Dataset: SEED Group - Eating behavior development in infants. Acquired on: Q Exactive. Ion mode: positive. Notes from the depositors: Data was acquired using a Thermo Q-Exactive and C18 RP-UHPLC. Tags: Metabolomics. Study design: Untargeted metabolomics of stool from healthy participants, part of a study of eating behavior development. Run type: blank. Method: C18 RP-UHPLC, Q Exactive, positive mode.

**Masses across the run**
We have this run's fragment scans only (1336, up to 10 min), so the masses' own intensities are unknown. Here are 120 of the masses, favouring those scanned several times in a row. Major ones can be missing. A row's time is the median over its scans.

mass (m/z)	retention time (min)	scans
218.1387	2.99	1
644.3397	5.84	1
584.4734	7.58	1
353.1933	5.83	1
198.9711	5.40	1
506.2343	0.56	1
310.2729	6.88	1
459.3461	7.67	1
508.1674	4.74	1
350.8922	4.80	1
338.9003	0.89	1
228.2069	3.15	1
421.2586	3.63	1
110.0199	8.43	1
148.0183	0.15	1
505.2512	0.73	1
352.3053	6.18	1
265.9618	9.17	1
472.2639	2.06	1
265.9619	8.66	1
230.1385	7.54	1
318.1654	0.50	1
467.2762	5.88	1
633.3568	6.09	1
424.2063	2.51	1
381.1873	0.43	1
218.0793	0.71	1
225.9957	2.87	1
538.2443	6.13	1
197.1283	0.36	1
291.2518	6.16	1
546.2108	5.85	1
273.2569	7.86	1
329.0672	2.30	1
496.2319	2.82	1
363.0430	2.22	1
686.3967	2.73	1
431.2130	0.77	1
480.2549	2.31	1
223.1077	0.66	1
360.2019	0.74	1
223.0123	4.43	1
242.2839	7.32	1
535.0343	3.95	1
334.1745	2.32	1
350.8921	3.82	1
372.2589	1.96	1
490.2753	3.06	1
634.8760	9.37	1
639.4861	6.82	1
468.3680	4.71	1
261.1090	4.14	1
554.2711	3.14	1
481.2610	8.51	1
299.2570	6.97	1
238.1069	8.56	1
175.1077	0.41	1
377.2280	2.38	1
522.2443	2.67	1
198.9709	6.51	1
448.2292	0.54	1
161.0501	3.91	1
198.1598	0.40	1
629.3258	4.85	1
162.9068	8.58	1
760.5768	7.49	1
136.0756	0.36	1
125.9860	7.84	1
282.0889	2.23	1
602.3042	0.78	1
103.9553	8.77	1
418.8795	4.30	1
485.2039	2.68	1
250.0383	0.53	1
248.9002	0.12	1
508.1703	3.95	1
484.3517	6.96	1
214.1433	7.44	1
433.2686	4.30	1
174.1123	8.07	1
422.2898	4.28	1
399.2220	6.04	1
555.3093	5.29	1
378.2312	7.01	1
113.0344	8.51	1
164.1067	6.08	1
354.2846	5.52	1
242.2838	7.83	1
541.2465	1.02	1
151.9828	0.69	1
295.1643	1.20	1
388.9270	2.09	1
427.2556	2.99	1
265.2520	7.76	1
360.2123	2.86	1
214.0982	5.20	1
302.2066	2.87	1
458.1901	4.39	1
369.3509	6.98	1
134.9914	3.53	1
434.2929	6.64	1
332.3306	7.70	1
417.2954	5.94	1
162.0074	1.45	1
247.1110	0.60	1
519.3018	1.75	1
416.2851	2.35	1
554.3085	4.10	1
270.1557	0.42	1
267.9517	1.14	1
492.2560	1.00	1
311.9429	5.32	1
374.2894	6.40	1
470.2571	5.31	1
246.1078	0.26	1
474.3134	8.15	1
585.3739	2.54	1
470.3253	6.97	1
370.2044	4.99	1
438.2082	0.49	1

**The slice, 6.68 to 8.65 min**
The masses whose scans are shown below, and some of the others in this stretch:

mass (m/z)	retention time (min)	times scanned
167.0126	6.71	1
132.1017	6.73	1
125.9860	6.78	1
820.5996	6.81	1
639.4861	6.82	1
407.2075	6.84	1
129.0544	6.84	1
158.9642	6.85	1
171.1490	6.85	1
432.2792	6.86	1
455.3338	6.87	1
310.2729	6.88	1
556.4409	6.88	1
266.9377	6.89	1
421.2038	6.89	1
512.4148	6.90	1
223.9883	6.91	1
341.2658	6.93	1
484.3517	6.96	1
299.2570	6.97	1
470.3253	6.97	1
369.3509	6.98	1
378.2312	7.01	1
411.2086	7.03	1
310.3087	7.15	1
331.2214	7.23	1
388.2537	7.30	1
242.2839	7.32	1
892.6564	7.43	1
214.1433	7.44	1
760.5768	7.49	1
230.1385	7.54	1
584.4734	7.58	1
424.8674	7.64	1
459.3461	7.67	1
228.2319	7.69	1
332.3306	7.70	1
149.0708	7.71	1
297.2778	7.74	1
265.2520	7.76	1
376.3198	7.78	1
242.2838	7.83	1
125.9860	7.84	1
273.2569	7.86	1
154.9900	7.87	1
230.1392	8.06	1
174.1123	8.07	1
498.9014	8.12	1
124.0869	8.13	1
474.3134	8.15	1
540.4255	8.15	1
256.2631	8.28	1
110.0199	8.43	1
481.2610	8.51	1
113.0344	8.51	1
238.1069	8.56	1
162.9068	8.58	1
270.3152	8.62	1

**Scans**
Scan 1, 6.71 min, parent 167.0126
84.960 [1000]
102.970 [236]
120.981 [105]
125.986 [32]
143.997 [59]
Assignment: Probably not a sample metabolite as such: calcium adduct ion, CaC5H7N2O2+. Confidence 0.89.

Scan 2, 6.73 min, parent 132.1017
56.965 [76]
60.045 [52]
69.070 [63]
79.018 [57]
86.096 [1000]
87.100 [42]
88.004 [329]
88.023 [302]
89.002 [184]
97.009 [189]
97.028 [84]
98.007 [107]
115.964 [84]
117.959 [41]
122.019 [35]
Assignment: Likely formula C6H13NO2 ([M+H]+, ion C6H14NO2+). Much of the strong signal is not assigned to this ion.

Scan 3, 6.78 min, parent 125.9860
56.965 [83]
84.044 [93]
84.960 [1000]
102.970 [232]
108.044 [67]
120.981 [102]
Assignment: Probably not a sample metabolite as such: calcium adduct ion, CaC3H4NO2+. Confidence 0.65.

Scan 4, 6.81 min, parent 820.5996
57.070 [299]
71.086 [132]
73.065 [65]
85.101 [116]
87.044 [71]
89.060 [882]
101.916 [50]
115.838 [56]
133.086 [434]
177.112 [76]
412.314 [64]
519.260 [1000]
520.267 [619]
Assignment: Best ion formula, uncertain: C40H86NO15+. Confidence 0.84.
Fragment ions: 177.112: C8H17O4+; 133.086: C6H13O3+; 89.060: C4H9O2+; 87.044: C4H7O2+; 85.101: C6H13+; 73.065: C4H9O+; 71.086: C5H11+; 57.070: C4H9+

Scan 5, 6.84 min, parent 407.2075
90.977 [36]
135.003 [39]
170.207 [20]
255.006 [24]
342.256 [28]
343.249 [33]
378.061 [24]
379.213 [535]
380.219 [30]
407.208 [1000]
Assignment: Best ion formula, uncertain: C23H27N4O3+. Confidence 0.74.
Fragment ions: 407.208: C23H27N4O3+ (precursor); 379.213: C22H27N4O2+ (loss of CO)

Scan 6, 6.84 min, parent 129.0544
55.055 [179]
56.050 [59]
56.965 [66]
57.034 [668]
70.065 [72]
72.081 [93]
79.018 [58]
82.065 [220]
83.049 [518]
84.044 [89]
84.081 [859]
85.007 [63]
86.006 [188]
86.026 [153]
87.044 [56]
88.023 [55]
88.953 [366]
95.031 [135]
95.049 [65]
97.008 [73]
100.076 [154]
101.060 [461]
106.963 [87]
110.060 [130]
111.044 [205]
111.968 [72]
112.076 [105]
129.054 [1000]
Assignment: Precursor loses H2O to 111.044, CO to 101.060, CH2O2 to 83.049, C2H2O3 to 55.055. By mass alone: 111.044 C6H7O2+, 101.060 C5H9O2+, 87.044 C4H7O2+, 84.044 C4H6NO+, 83.049 C5H7O+, 57.034 C3H5O+, 56.050 C3H6N+, 55.055 C4H7+.

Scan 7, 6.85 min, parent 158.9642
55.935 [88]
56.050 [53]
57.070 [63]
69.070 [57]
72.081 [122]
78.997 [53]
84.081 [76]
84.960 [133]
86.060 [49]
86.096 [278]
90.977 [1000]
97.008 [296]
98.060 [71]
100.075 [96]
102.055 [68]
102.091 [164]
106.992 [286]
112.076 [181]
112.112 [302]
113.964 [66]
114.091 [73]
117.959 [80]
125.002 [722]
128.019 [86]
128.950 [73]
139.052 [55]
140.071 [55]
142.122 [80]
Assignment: No annotation.

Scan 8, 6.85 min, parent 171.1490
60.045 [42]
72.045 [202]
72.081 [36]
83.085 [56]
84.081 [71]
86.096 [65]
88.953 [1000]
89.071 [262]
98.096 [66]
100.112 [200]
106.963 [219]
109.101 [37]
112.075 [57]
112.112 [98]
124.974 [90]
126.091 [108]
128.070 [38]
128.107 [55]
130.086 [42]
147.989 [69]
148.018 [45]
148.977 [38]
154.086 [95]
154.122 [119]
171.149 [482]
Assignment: Best ion formula, uncertain: C9H19N2O+.

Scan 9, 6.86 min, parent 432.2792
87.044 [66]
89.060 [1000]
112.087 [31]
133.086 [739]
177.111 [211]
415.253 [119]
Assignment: Likely Nonaethylene glycol, OCCOCCOCCOCCOCCOCCOCCOCCOCCO (C18H38O10, [M+NH4]+). Confidence 0.88. Class: Organooxygen compounds.
Structure candidates for C18H38O10 [M+NH4]+, most likely first: Nonaethylene glycol, OCCOCCOCCOCCOCCOCCOCCOCCOCCO 0.88; other 0.12
Fragment ions: 415.253: C18H39O10+ (loss of NH3); 177.111: C8H17O4+ (*CCOCCOCCOCCO); 133.086: C6H13O3+ (*CCOCCOCCO); 89.060: C4H9O2+ (*CCOCCO); 87.044: C4H7O2+

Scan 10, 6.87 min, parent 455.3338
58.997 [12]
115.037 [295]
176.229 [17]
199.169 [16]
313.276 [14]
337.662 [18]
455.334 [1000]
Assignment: Best ion formula, uncertain: C24H48NaO6+. Confidence 0.81.
Fragment ions: 455.334: C24H48NaO6+ (precursor); 199.169: C12H23O2+; 115.037: C3H8NaO3+

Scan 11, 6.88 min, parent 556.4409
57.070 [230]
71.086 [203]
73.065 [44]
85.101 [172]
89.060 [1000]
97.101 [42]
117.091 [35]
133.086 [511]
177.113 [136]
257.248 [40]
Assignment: [M+NH4]+ of C28H58O9; probably Octaethylene glycol monododecyl ether, CCCCCCCCCCCCOCCOCCOCCOCCOCCOCCOCCOCCO or a near isomer. Confidence 0.74. Class: Organooxygen compounds.
Fragment ions: 257.248: C16H33O2+; 177.113: C8H17O4+; 133.086: C6H13O3+; 97.101: C7H13+; 89.060: C4H9O2+; 85.101: C6H13+; 73.065: C4H9O+; 71.086: C5H11+; 57.070: C4H9+

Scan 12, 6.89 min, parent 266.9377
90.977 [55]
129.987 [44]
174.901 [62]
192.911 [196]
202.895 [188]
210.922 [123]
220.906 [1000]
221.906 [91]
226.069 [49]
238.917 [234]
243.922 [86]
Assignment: Reads as inorganic or metal-containing ion. Confidence 0.80.

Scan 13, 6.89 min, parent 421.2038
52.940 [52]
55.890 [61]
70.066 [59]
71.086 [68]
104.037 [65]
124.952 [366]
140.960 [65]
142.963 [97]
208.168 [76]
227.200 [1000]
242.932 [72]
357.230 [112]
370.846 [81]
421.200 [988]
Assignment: By mass alone: 71.086 C5H11+, 70.066 C4H8N+.

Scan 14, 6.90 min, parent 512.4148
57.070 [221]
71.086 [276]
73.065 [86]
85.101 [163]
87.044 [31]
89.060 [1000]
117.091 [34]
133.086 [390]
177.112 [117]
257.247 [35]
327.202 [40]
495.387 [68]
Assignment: [M+NH4]+ of C26H54O8; a weak lead is Dodecylheptaglycol, CCCCCCCCCCCCOCCOCCOCCOCCOCCOCCOCCO or something close to it. Confidence 0.53.
Fragment ions: 495.387: C26H55O8+ (loss of NH3); 177.112: C8H17O4+; 133.086: C6H13O3+; 89.060: C4H9O2+; 85.101: C6H13+; 73.065: C4H9O+; 71.086: C5H11+; 57.070: C4H9+

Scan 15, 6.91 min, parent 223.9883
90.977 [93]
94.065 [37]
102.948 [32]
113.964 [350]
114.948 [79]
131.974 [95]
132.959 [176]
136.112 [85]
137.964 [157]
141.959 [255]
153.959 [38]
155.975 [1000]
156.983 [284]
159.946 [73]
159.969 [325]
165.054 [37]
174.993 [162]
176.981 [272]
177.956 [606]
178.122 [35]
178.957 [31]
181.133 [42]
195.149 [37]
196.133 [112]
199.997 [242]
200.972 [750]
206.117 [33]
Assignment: Reads as inorganic or metal-containing ion. Confidence 0.80.

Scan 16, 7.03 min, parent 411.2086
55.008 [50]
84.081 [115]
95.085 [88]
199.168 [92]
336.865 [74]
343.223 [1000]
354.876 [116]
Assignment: By mass alone: 95.085 C7H11+, 84.081 C5H10N+.

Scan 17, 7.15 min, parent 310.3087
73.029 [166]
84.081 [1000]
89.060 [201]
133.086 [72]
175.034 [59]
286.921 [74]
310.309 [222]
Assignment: By mass alone: 89.060 C4H9O2+, 84.081 C5H10N+, 73.029 C3H5O2+. Formula candidates: C20H40NO+, score 0.12.

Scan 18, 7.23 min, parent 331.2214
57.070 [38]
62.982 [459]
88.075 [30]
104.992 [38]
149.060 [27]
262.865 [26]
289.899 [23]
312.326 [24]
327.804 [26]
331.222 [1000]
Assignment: By mass alone: 88.075 C4H10NO+, 57.070 C4H9+.

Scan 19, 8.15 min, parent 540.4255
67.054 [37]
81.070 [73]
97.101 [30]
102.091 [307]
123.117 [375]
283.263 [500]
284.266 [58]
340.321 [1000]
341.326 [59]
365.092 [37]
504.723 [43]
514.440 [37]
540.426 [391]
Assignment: Likely formula C31H57NO6 ([M+H]+, ion C31H58NO6+). Confidence 0.80.
Structure candidates for C31H57NO6 [M+H]+, most likely first: CCCCCCCCCCCCCCCC(=O)OCCN1C(C)(C)CC(OC(=O)CCC(=O)O)CC1(C)C (in silico) 0.23; other 0.77
Fragment ions: 540.426: C31H58NO6+ (precursor); 340.321: C21H42NO2+; 283.263: C18H35O2+; 123.117: C9H15+; 102.091: C5H12NO+; 81.070: C6H9+

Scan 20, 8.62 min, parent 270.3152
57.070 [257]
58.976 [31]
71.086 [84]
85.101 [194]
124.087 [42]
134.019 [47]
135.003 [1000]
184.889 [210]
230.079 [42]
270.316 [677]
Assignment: Ion formula C18H40N+; adduct and structure open. A better scan would help confirm this.

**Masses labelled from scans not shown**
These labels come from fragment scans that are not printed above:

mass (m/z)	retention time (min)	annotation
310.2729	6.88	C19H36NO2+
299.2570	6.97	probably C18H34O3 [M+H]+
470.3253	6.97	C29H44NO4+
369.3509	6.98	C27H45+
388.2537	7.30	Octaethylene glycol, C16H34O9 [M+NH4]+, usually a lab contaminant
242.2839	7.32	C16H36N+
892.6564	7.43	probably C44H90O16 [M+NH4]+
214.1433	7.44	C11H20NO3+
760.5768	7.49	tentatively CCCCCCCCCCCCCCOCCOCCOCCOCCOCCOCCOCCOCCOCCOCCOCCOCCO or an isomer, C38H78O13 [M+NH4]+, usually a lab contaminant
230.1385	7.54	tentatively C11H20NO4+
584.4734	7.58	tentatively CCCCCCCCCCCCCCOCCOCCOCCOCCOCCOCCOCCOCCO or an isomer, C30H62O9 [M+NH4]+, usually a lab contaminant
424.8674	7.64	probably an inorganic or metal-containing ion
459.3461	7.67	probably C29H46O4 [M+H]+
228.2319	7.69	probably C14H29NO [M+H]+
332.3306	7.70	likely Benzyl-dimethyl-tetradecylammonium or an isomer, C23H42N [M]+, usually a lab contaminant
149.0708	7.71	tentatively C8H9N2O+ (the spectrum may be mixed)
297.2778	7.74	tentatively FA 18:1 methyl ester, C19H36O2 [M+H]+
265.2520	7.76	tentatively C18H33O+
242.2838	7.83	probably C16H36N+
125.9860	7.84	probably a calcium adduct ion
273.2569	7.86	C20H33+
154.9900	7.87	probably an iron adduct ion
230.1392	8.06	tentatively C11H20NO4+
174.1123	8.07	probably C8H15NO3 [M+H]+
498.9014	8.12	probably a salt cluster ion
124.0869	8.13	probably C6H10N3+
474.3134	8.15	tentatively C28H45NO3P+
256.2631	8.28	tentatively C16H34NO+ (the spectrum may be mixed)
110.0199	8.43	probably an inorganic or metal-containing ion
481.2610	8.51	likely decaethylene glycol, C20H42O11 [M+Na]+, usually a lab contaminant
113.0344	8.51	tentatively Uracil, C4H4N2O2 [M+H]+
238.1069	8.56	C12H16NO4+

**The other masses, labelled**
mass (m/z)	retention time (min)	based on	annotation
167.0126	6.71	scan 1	probably a calcium adduct ion
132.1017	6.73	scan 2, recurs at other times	probably C6H13NO2 [M+H]+ (the spectrum may be mixed) (perhaps background, or a peak's tail)
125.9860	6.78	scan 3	probably a calcium adduct ion
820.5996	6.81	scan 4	tentatively C40H86NO15+
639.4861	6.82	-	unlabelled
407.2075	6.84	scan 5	tentatively C23H27N4O3+
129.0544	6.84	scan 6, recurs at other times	unlabelled (perhaps background, or a peak's tail)
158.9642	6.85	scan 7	unlabelled
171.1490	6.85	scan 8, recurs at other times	tentatively C9H19N2O+ (perhaps background, or a peak's tail)
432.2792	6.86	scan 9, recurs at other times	likely Nonaethylene glycol, C18H38O10 [M+NH4]+, usually a lab contaminant (perhaps background, or a peak's tail)
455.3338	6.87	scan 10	tentatively C24H48NaO6+
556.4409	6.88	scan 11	likely Octaethylene glycol monododecyl ether or an isomer, C28H58O9 [M+NH4]+, usually a lab contaminant
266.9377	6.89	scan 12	probably an inorganic or metal-containing ion
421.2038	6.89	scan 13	unlabelled
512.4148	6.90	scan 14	tentatively Dodecylheptaglycol or an isomer, C26H54O8 [M+NH4]+, usually a lab contaminant
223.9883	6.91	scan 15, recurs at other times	probably an inorganic or metal-containing ion (perhaps background, or a peak's tail)
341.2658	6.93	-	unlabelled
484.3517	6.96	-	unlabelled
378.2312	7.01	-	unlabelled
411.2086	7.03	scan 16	unlabelled
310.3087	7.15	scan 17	unlabelled
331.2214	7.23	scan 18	unlabelled
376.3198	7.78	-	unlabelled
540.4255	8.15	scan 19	probably C31H57NO6 [M+H]+
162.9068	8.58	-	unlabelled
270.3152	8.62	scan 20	probably C18H40N+